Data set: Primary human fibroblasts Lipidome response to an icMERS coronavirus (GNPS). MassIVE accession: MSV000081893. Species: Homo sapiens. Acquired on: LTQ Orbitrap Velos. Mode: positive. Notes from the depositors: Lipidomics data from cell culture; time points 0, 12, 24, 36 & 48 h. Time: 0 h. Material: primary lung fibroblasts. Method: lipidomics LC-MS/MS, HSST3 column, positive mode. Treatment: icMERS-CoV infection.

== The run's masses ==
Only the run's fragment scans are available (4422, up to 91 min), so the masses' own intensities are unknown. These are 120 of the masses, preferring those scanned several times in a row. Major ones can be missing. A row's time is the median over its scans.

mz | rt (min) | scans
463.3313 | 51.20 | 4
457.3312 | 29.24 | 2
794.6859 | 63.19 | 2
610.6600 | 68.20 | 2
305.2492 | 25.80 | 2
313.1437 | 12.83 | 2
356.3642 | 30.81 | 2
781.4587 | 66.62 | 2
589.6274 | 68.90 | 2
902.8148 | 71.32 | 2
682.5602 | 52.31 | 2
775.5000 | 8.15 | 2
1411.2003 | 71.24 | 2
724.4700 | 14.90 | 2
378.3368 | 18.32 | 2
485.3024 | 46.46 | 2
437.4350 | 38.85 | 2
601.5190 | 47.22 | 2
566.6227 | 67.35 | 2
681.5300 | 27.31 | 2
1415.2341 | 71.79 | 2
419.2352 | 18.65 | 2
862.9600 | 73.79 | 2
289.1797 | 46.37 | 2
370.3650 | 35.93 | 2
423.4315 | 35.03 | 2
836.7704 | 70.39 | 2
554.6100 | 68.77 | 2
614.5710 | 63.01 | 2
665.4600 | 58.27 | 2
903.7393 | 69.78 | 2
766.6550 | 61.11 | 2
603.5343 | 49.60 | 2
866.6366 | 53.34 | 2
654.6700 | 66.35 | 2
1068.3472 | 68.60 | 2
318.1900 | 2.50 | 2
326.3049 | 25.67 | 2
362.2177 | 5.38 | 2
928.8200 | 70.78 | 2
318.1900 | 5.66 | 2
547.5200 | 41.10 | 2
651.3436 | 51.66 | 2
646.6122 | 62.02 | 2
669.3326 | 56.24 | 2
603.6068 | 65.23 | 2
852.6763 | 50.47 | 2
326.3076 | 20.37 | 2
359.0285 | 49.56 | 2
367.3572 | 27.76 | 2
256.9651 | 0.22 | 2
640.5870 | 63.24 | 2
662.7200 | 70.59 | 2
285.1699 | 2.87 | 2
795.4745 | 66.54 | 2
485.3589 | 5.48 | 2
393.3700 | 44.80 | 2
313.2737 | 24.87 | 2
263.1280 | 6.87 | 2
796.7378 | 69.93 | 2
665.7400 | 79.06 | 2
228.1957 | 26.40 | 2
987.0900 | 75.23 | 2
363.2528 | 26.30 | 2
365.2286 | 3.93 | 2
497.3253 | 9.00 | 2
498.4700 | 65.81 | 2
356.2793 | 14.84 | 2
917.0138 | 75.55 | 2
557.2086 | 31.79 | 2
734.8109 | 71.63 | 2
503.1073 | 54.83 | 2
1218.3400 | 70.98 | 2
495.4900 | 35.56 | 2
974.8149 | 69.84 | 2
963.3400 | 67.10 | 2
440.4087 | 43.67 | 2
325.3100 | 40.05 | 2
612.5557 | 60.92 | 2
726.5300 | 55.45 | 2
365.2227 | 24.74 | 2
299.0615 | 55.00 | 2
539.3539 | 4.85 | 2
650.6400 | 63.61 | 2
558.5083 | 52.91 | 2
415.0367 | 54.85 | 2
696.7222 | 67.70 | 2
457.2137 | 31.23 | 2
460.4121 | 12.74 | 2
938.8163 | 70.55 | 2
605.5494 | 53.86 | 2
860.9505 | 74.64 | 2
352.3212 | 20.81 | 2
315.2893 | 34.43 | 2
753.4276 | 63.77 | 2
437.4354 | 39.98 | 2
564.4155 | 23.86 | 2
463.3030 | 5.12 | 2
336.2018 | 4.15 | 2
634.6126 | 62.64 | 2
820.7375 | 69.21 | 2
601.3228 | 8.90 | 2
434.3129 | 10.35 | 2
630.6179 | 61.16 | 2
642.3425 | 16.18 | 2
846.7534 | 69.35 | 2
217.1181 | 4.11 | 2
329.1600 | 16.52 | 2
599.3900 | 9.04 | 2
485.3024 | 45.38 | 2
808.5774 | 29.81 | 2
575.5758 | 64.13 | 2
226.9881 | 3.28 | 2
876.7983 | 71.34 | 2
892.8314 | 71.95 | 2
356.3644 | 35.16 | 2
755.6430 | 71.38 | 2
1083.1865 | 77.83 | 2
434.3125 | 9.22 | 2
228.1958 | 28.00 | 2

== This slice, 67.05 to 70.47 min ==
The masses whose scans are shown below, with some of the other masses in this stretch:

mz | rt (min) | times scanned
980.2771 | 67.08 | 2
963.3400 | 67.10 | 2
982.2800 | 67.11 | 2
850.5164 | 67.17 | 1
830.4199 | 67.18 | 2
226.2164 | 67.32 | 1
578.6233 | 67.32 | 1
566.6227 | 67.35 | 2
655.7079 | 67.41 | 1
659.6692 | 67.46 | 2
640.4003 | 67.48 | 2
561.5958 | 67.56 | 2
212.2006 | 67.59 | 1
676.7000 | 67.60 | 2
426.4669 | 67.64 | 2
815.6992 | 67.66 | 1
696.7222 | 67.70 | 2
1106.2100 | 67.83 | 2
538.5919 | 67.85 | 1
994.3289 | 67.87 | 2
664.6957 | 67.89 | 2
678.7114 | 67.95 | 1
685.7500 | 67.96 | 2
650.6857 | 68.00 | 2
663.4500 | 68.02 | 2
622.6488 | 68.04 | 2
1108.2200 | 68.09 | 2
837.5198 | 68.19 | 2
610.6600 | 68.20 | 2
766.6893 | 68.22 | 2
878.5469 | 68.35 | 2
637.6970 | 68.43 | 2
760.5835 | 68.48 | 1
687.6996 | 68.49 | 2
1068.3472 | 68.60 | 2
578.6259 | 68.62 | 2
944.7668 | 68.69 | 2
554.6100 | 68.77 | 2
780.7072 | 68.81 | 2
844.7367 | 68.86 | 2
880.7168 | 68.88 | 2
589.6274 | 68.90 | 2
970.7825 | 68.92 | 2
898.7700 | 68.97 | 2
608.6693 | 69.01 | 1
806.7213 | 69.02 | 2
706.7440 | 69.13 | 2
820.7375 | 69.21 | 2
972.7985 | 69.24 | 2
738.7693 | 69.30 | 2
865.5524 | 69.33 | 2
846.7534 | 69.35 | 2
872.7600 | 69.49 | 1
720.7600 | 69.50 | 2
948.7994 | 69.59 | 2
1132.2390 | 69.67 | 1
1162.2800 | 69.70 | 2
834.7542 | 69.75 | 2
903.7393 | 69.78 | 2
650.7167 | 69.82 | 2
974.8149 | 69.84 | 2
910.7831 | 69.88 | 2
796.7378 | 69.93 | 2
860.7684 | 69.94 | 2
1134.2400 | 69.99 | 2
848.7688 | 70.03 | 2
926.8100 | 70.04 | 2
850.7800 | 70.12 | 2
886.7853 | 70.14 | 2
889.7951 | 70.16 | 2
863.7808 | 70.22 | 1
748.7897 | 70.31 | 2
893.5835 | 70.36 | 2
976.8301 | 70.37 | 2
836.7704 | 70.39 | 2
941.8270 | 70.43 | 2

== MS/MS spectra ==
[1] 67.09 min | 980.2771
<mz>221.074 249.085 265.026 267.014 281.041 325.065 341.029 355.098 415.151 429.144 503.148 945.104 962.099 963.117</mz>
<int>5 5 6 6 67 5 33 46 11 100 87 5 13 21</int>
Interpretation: Reads as siloxane background ion. A better scan would help confirm this. Confidence 0.93.

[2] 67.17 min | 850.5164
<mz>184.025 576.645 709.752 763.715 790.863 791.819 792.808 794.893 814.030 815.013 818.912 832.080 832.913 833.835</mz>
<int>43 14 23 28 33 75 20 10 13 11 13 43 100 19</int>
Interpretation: Best ion formula, uncertain: C46H77NO11P+. A better scan would help confirm this.

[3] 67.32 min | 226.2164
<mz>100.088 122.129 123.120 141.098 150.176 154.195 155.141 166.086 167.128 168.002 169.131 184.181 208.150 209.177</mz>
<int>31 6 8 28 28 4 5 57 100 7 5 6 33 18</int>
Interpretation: Best ion formula, uncertain: C14H28NO+. A better scan would help confirm this. Some main peaks are unassigned, so the spectrum may be mixed.

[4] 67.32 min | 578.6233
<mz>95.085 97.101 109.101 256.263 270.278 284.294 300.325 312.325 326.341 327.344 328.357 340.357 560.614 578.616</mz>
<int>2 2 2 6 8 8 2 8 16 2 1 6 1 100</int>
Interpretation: Formula candidates: C39H80NO+ 0.72. Top candidate: [M+H]+ of C39H79NO. Assuming C39H80NO+: peaks explained: 560.614 C39H78N+, 340.357 C22H46NO+, 328.357 C21H46NO+, 326.341 C21H44NO+, 312.325 C20H42NO+, 300.325 C19H42NO+, 284.294 C18H38NO+, 270.278 C17H36NO+, 256.263 C16H34NO+, 109.101 C8H13+, 97.101 C7H13+, 95.085 C7H11+.

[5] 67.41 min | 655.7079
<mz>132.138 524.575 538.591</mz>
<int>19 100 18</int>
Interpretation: Reads as inorganic or metal-containing ion. Confidence 0.80.

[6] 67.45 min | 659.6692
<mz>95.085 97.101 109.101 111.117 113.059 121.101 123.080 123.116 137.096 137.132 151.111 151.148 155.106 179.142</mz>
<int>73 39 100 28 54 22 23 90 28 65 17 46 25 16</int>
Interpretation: Formula candidates: C45H87O2+ 0.80. Assuming C45H87O2+: fragment formulas: 179.142 C12H19O+, 155.106 C9H15O2+, 151.148 C11H19+, 151.111 C10H15O+, 137.132 C10H17+, 137.096 C9H13O+, 123.116 C9H15+, 123.080 C8H11O+, 121.101 C9H13+, 113.059 C6H9O2+, 111.117 C8H15+, 109.101 C8H13+, 97.101 C7H13+, 95.085 C7H11+.

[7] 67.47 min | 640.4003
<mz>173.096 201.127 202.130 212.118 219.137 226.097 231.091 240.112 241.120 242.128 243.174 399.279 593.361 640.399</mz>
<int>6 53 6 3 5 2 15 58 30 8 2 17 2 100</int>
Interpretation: [M+H]+ of C42H49N5O; a weak lead is CCCCCCCCCCCCc1ccc(Nc2ccc3ccccc3c2N=Nc2cc(C)c(N=Nc3ccccc3)cc2OC)cc1 or something close to it. Confidence 0.52. Class: Naphthalenes.
Peaks:
  173.096 C12H13O+
  201.127 C14H17O+
  212.118 C13H14N3+
  226.097 C13H12N3O+
  231.091 C16H11N2+
  240.112 C14H14N3O+
  241.120 C14H15N3O+•
  242.128 C14H16N3O+
  399.279 C28H35N2+
  593.361 C41H45N4+ loss of CH5NO
  640.399 C42H50N5O+ precursor
Chance of each structure for C42H49N5O [M+H]+:
  CCCCCCCCCCCCc1ccc(Nc2ccc3ccccc3c2N=Nc2cc(C)c(N=Nc3ccccc3)cc2OC)cc1: 0.30
  none of these: 0.70

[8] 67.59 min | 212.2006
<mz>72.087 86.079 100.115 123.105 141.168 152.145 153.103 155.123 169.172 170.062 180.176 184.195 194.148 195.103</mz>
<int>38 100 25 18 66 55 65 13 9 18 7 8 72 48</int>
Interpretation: Best ion formula, uncertain: C13H26NO+. Some main peaks are unassigned, so the spectrum may be mixed.

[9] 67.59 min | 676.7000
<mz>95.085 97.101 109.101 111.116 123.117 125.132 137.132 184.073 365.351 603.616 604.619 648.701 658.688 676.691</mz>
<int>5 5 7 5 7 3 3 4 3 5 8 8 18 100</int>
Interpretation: Mass differences fit H2O to 658.688. By mass alone: 137.132 C10H17+, 125.132 C9H17+, 123.117 C9H15+, 111.116 C8H15+, 109.101 C8H13+, 97.101 C7H13+, 95.085 C7H11+.

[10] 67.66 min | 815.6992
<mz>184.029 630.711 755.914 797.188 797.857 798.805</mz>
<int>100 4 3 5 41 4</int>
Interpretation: A weak lead: SM 42:1;O2, C47H95N2O6P, [M+H]+. Confidence 0.51.
Peaks:
  184.029 C8H9O3P+•

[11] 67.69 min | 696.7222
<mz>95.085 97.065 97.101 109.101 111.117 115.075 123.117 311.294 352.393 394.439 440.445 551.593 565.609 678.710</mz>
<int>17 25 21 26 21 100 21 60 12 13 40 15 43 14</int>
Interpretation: Mass differences fit H2O to 678.710. By mass alone: 123.117 C9H15+, 111.117 C8H15+, 109.101 C8H13+, 97.101 C7H13+, 95.085 C7H11+.

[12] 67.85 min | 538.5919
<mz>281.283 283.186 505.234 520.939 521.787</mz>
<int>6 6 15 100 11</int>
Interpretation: Best ion formula, uncertain: C36H76NO+.

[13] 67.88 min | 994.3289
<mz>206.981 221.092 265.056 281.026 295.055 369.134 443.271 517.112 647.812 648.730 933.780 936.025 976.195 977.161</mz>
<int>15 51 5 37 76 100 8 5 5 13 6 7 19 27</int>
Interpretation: Reads as siloxane background ion. A better scan would help confirm this. Confidence 0.93.

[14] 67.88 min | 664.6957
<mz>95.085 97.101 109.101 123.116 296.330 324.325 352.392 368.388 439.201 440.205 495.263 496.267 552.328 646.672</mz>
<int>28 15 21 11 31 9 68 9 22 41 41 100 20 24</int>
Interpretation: Best ion formula, uncertain: C44H90NO2+. A better scan would help confirm this.

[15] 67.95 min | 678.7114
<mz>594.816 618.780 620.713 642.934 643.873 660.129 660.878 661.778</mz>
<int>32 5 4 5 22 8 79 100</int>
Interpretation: Reads as inorganic or metal-containing ion. A better scan would help confirm this. Confidence 0.77.

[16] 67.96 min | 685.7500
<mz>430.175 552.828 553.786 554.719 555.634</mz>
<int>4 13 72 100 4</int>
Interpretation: Reads as inorganic or metal-containing ion. Confidence 0.80.

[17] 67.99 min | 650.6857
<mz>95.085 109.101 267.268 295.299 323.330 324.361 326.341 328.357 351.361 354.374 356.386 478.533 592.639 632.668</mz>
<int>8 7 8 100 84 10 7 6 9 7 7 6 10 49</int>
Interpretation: By mass alone: 109.101 C8H13+, 95.085 C7H11+.

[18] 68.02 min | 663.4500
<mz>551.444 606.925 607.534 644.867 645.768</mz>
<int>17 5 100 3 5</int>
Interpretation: Composition C42H64O4P+; not identified further. A better scan would help confirm this. Some main peaks are unassigned, so the spectrum may be mixed.

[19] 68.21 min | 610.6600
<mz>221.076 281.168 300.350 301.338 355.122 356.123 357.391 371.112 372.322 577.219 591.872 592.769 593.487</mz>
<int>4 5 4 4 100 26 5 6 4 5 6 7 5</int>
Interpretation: Reads as siloxane background ion. A better scan would help confirm this. Confidence 0.93.

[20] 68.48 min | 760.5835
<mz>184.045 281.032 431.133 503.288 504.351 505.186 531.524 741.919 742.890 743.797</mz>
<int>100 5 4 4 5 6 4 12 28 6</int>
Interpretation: Composition C42H83NO8P+; not identified further.

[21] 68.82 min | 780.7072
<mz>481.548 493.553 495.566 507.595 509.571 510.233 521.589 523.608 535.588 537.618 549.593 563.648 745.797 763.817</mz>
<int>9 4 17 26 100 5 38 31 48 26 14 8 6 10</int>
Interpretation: Composition C48H94NO6+; not identified further. A better scan would help confirm this.

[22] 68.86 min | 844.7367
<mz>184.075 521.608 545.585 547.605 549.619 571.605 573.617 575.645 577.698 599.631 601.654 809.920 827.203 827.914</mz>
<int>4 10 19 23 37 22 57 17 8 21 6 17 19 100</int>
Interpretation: Best ion formula, uncertain: C53H98NO6+.

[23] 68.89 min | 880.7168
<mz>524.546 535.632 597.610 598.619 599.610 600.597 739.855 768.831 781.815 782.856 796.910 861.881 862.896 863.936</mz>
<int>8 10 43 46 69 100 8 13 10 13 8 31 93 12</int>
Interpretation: Composition C52H99NO7P+; not identified further. Confidence 0.93. Class: Glycerophospholipids. A better scan would help confirm this.
Peaks:
  599.610 C42H79O+

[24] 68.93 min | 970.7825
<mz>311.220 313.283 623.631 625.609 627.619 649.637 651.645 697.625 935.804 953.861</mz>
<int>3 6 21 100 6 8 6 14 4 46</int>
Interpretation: Best ion formula, uncertain: C63H104NO6+.
Peaks:
  623.631 C41H83O3+
  625.609 C40H81O4+
  651.645 C46H83O+
  697.625 C50H81O+

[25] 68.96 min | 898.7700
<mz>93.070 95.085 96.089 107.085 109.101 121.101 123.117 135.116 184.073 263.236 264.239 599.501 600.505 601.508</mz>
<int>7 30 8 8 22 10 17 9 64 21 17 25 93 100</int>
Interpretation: By mass alone: 135.116 C10H15+, 123.117 C9H15+, 121.101 C9H13+, 109.101 C8H13+, 107.085 C8H11+, 95.085 C7H11+, 93.070 C7H9+.

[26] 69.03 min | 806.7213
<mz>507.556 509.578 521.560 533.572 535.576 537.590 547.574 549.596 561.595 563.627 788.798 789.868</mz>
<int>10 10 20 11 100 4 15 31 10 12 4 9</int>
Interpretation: Composition C50H96NO6+; not identified further. A better scan would help confirm this.

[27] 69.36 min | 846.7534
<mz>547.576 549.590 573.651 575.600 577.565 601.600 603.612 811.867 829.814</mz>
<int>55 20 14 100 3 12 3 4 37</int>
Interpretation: Composition C53H100NO6+; not identified further. A better scan would help confirm this.

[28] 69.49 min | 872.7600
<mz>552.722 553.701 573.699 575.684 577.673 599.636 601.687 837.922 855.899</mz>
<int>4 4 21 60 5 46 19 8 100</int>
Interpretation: Best ion formula, uncertain: C55H100NO6+. What was isolated is the M+2 isotope of that ion.

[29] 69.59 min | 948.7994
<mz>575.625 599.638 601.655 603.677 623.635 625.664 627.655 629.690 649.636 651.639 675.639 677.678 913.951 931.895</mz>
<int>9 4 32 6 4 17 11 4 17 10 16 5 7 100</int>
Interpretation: Best ion formula, uncertain: C61H106NO6+.

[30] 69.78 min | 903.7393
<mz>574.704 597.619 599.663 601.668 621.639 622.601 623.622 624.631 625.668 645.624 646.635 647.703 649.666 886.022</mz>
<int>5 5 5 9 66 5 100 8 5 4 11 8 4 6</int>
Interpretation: Composition C57H100NaO6+; not identified further. A better scan would help confirm this.

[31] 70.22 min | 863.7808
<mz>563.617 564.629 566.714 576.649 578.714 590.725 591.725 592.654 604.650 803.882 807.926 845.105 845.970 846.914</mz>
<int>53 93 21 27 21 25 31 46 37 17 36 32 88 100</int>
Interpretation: Best ion formula, uncertain: C53H103N2O6+. Another ion of the same compound would help confirm this.

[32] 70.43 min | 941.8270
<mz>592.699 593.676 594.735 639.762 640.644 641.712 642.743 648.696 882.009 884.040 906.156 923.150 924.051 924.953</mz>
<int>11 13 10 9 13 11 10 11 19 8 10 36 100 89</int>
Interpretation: Best ion formula, uncertain: C59H109N2O6+. Another ion of the same compound would help confirm this.

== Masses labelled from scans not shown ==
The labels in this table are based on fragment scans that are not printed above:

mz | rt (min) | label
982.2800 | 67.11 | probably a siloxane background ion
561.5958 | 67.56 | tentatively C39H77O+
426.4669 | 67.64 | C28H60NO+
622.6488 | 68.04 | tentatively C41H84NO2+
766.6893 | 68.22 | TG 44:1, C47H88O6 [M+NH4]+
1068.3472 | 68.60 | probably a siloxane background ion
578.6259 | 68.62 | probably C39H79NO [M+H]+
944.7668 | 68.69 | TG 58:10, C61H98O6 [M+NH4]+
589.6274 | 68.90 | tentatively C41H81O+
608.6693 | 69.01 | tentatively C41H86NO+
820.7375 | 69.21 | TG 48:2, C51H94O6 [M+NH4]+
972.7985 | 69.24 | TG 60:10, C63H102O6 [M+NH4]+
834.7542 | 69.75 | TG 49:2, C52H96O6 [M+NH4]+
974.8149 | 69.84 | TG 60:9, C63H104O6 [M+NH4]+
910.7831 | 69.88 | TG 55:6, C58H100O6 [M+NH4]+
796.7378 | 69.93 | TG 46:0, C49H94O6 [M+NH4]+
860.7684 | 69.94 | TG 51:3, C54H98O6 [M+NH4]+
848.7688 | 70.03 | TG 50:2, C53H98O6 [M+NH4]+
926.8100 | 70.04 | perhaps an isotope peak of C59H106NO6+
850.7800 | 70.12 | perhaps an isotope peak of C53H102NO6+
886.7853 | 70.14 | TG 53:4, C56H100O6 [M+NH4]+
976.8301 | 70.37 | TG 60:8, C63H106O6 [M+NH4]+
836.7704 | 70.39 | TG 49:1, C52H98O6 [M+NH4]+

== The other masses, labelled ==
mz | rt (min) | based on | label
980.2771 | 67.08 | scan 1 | probably a siloxane background ion
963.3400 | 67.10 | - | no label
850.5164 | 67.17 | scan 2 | tentatively C46H77NO11P+
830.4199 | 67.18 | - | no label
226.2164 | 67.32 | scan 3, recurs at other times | tentatively C14H28NO+ (the spectrum may be mixed) (perhaps background, or a peak's tail)
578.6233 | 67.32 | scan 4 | no label
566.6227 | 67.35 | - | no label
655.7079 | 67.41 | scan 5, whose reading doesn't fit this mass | no label
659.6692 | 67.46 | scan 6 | no label
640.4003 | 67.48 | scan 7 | tentatively CCCCCCCCCCCCc1ccc(Nc2ccc3ccccc3c2N=Nc2cc(C)c(N=Nc3ccccc3)cc2OC)cc1 or an isomer, C42H49N5O [M+H]+, usually a lab contaminant
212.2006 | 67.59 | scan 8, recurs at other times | tentatively C13H26NO+ (the spectrum may be mixed) (perhaps background, or a peak's tail)
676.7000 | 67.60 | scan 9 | no label
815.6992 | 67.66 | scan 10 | tentatively SM 42:1;O2, C47H95N2O6P [M+H]+
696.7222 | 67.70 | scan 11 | no label
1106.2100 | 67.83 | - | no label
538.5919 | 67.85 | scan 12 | tentatively C36H76NO+
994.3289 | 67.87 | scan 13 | probably a siloxane background ion
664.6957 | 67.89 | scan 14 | tentatively C44H90NO2+
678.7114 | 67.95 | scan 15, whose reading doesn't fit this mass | no label
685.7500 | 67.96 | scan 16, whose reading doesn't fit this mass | no label
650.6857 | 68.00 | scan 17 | no label
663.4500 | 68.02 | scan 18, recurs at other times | probably C42H64O4P+ (the spectrum may be mixed) (perhaps background, or a peak's tail)
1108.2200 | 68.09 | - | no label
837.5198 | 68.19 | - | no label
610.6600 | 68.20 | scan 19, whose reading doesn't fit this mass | no label
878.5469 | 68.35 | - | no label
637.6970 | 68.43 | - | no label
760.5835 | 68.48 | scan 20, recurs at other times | probably C42H83NO8P+ (perhaps background, or a peak's tail)
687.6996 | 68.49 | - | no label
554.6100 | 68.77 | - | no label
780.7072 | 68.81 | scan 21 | probably C48H94NO6+
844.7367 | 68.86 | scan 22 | tentatively C53H98NO6+
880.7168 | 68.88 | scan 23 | probably C52H99NO7P+
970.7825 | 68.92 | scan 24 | tentatively C63H104NO6+
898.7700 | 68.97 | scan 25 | no label
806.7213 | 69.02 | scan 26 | probably C50H96NO6+
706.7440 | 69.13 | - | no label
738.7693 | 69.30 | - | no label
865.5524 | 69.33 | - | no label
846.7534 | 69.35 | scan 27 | probably C53H100NO6+
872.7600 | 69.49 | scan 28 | perhaps an isotope peak of C55H100NO6+
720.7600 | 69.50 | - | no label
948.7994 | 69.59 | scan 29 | tentatively C61H106NO6+
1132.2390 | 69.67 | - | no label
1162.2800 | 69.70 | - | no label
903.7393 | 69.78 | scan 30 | probably C57H100NaO6+
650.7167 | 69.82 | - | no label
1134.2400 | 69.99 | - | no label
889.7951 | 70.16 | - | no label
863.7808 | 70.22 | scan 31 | tentatively C53H103N2O6+
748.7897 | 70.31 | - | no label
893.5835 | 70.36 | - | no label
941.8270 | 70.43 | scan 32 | tentatively C59H109N2O6+